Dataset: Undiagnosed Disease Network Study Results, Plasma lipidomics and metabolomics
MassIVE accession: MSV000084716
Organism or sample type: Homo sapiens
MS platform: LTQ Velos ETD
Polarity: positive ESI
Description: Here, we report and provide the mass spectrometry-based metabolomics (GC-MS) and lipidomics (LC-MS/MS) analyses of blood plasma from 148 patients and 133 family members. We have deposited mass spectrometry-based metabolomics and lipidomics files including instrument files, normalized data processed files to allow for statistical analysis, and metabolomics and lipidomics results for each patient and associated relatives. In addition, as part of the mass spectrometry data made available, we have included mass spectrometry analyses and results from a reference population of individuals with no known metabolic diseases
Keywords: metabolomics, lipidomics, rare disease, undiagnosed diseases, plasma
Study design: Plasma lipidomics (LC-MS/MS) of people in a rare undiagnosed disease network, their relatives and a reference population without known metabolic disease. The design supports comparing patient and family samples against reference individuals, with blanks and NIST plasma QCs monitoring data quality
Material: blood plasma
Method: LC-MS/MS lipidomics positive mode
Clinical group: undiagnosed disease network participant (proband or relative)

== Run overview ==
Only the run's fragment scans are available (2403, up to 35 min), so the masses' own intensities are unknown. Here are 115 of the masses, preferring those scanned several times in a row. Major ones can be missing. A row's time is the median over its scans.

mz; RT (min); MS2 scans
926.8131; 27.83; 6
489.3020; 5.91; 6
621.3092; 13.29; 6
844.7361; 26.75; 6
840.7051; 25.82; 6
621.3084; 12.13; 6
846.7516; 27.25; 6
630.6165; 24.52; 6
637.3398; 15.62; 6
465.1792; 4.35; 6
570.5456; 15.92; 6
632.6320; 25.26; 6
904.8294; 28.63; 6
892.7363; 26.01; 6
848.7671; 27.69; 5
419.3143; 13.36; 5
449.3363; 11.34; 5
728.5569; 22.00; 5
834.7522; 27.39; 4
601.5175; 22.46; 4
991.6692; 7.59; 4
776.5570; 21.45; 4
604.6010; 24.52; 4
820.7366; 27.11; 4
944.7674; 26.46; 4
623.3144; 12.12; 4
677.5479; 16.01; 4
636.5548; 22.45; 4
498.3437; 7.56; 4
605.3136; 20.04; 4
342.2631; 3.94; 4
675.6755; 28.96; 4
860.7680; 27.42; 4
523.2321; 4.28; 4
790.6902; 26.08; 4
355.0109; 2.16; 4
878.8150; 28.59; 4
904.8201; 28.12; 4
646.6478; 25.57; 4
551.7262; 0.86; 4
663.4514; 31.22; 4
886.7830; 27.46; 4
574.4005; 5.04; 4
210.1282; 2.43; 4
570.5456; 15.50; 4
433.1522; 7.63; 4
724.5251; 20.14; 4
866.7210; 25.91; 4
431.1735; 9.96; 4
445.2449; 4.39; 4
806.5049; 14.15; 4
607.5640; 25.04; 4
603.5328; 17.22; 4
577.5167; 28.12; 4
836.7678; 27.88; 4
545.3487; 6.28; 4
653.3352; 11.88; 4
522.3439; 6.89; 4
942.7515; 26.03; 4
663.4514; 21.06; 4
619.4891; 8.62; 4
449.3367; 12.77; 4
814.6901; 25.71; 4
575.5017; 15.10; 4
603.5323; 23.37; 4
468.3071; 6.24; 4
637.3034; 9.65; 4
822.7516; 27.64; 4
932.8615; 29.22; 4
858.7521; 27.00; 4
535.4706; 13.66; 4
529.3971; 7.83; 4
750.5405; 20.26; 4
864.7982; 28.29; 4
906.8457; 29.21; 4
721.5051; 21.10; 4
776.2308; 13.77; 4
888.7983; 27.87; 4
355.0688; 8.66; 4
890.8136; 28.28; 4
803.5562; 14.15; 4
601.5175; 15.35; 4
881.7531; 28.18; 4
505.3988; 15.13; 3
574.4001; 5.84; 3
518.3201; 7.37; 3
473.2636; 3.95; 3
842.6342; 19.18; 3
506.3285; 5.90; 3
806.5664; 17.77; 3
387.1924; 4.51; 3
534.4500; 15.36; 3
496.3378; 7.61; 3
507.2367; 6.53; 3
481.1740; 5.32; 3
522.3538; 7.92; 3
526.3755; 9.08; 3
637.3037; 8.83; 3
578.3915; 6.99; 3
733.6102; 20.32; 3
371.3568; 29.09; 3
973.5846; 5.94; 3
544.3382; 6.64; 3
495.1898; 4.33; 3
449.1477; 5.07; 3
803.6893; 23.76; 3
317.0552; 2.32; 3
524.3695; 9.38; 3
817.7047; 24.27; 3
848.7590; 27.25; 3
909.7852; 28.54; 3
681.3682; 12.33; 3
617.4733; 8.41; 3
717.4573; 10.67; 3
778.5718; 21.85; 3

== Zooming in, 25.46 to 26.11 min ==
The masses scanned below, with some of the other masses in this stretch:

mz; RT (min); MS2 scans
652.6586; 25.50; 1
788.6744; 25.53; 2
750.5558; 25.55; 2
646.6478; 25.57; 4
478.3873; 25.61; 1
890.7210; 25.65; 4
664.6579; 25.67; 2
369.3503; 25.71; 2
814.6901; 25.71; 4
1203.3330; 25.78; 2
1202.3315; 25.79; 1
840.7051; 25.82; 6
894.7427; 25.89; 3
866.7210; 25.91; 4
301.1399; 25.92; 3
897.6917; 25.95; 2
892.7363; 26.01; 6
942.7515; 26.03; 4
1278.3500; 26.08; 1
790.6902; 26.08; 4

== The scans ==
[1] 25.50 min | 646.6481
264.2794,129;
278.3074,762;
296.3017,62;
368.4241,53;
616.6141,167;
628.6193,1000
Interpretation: Composition C43H84NO2+; not identified further. This scan alone may not settle the call.

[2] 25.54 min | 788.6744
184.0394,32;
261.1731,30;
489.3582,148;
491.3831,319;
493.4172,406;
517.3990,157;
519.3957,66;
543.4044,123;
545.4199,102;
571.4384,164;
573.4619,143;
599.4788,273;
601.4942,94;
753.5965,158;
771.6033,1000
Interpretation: Composition C49H90NO6+; not identified further. This scan alone may not settle the call. Much of the strong signal is not assigned to this ion.

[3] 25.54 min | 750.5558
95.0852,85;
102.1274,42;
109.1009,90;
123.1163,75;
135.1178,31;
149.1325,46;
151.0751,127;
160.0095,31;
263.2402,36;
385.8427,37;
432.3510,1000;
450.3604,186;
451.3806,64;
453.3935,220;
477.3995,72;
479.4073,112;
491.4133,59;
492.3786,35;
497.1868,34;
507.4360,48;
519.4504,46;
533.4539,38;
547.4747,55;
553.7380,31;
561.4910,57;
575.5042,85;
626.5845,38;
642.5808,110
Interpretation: By mass alone: 123.1163 C9H15+, 109.1009 C8H13+, 95.0852 C7H11+.

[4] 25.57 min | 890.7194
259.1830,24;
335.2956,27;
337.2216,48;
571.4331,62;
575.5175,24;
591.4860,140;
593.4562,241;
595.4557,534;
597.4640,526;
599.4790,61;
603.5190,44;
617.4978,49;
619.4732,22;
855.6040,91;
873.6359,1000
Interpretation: Ion formula probably C57H96NO6+. Much of the strong signal is not assigned to this ion.

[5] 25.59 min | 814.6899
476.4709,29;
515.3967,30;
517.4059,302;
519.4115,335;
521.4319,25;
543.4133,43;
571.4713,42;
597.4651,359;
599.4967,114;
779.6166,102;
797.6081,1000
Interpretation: Composition C51H92NO6+; not identified further. This scan alone may not settle the call. Much of the strong signal is not assigned to this ion.

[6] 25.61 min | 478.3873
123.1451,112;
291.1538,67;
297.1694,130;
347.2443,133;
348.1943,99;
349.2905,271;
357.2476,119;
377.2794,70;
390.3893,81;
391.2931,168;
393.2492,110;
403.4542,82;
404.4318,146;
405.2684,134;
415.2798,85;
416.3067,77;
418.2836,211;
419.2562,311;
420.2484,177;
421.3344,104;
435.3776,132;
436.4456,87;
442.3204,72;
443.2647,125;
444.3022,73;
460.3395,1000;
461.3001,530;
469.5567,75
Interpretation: Ion formula probably C29H52NO4+. Much of the strong signal is not assigned to this ion.

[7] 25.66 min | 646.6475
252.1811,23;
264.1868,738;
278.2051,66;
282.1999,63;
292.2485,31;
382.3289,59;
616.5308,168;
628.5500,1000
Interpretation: Composition C43H84NO2+; not identified further. This scan alone may not settle the call. Much of the strong signal is not assigned to this ion.

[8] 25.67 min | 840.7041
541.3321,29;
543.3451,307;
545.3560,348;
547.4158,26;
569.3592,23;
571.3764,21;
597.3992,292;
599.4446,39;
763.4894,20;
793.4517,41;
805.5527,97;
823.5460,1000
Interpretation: Composition C53H94NO6+; not identified further. This scan alone may not settle the call. Much of the strong signal is not assigned to this ion.

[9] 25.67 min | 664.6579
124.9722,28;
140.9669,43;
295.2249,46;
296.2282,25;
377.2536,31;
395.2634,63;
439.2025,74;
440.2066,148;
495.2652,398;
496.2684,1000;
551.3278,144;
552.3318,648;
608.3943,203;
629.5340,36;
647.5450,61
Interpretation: Ion formula probably C43H86NO3+. Much of the strong signal is not assigned to this ion.

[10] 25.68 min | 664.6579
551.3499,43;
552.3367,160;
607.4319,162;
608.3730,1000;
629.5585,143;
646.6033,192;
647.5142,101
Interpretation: Ion formula probably C43H86NO3+. This scan alone may not settle the call. Much of the strong signal is not assigned to this ion.

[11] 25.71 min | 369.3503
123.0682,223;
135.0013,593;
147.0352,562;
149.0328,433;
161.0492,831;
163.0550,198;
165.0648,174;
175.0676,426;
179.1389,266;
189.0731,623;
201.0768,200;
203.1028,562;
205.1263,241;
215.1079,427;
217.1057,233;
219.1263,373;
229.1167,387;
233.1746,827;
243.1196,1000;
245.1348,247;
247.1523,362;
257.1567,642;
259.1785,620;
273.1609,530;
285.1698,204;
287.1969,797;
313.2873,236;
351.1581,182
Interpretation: Composition C27H45+; not identified further. This scan alone may not settle the call. Much of the strong signal is not assigned to this ion.

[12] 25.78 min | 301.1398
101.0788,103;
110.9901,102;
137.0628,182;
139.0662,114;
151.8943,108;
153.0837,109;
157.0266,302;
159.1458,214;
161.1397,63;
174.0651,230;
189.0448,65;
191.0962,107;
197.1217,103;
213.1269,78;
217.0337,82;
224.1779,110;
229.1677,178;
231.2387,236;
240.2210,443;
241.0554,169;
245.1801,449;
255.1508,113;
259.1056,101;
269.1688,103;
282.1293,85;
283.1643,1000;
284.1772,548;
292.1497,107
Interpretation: Ion formula probably C16H22NaO4+. This scan alone may not settle the call.

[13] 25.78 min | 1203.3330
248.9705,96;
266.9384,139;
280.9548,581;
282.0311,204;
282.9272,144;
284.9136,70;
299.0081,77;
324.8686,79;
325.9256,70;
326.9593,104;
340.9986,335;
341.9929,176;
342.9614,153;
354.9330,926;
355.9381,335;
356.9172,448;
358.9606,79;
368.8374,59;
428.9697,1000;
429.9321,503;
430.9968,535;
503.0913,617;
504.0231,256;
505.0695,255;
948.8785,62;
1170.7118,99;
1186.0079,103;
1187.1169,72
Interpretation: Reads as siloxane background ion. This scan alone may not settle the call. Estimated probability 0.93.

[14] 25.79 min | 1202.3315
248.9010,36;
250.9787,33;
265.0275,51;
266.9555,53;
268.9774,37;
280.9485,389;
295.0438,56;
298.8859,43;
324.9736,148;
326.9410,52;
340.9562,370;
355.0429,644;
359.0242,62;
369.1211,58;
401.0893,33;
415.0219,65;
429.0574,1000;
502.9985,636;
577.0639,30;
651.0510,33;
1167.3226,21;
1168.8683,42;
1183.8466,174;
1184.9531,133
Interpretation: Reads as siloxane background ion. This scan alone may not settle the call. Estimated probability 0.93.

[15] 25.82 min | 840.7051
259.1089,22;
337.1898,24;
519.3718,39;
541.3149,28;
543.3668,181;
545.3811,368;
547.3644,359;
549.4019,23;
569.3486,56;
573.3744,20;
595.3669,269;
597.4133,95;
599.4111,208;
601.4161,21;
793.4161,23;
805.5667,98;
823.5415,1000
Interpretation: Ion formula probably C53H94NO6+. Much of the strong signal is not assigned to this ion.

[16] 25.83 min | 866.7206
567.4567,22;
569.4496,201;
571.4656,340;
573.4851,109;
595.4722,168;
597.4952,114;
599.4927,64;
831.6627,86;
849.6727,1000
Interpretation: Ion formula probably C55H96NO6+. Much of the strong signal is not assigned to this ion.

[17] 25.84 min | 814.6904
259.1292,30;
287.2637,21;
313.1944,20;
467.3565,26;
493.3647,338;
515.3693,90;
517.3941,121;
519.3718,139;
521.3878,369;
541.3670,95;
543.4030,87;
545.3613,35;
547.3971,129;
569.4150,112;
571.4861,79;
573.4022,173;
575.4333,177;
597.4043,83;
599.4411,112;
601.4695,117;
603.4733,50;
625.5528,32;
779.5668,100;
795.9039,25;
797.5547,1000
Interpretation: Ion formula probably C51H92NO6+. Much of the strong signal is not assigned to this ion.

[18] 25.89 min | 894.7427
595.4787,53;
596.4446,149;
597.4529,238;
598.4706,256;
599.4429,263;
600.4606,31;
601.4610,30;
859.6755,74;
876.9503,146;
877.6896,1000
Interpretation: Ion formula probably C57H98NO6+. What was isolated is the M+2 isotope of that ion.

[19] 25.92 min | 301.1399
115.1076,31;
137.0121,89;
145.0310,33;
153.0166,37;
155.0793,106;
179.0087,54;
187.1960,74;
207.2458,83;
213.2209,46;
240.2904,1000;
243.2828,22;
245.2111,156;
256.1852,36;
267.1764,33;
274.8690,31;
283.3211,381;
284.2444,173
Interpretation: Ion formula probably C16H22NaO4+. This scan alone may not settle the call.

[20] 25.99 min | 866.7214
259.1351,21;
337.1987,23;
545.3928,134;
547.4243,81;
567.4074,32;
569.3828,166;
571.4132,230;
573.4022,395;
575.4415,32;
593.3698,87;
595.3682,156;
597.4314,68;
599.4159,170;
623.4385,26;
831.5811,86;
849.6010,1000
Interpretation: Ion formula probably C55H96NO6+. Much of the strong signal is not assigned to this ion.

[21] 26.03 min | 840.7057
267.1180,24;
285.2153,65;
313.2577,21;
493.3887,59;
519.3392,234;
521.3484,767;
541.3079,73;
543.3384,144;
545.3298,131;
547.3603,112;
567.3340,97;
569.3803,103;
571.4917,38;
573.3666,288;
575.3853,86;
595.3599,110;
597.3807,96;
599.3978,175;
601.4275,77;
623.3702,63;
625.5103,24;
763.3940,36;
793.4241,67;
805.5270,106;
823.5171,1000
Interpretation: Ion formula probably C53H94NO6+. Much of the strong signal is not assigned to this ion.

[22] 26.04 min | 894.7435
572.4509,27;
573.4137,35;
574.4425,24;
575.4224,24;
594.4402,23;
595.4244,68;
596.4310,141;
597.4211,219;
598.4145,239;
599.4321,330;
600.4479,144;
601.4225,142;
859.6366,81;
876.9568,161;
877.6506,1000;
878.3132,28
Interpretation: Composition C57H98NO6+; not identified further. What was isolated is the M+2 isotope of that ion.

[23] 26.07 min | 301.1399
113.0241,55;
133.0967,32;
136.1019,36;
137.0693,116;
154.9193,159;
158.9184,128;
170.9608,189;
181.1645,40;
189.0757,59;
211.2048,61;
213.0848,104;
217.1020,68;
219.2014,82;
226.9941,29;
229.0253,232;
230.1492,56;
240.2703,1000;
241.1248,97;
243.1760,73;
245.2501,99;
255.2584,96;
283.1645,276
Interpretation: Ion formula probably C16H22NaO4+. This scan alone may not settle the call.

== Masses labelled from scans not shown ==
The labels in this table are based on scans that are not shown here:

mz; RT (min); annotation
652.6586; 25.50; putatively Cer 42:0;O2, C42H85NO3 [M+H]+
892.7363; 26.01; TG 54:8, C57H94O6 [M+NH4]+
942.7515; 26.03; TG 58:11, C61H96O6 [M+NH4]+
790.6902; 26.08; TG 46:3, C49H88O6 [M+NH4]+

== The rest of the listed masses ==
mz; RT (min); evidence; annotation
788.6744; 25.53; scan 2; probably C49H90NO6+ (the spectrum may be mixed)
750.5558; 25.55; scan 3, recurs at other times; unlabelled (perhaps background, or a peak's tail)
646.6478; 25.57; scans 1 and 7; probably C43H84NO2+
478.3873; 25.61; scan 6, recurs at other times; tentatively C29H52NO4+ (the spectrum may be mixed) (perhaps background, or a peak's tail)
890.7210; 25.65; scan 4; tentatively C57H96NO6+ (the spectrum may be mixed)
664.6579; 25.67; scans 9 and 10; tentatively C43H86NO3+ (the spectrum may be mixed)
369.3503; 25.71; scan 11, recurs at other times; probably C27H45+ (the spectrum may be mixed) (perhaps background, or a peak's tail)
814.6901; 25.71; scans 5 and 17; probably C51H92NO6+ (the spectrum may be mixed)
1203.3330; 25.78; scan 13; probably a siloxane background ion
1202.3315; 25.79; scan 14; probably a siloxane background ion
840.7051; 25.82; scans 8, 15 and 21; probably C53H94NO6+ (the spectrum may be mixed)
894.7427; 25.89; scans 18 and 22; perhaps an isotope peak of C57H98NO6+
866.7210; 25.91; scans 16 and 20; tentatively C55H96NO6+ (the spectrum may be mixed)
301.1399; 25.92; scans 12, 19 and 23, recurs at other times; tentatively C16H22NaO4+ (perhaps background, or a peak's tail)
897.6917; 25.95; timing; probably [M+Na]+ of the molecule that gives 892.7363 (TG 54:8)
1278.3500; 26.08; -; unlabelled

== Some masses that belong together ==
- At 26.01 min, 2 masses probably come from one molecule, TG 54:8 (C57H94O6): 892.7363 [M+NH4]+ and 897.6917 [M+Na]+.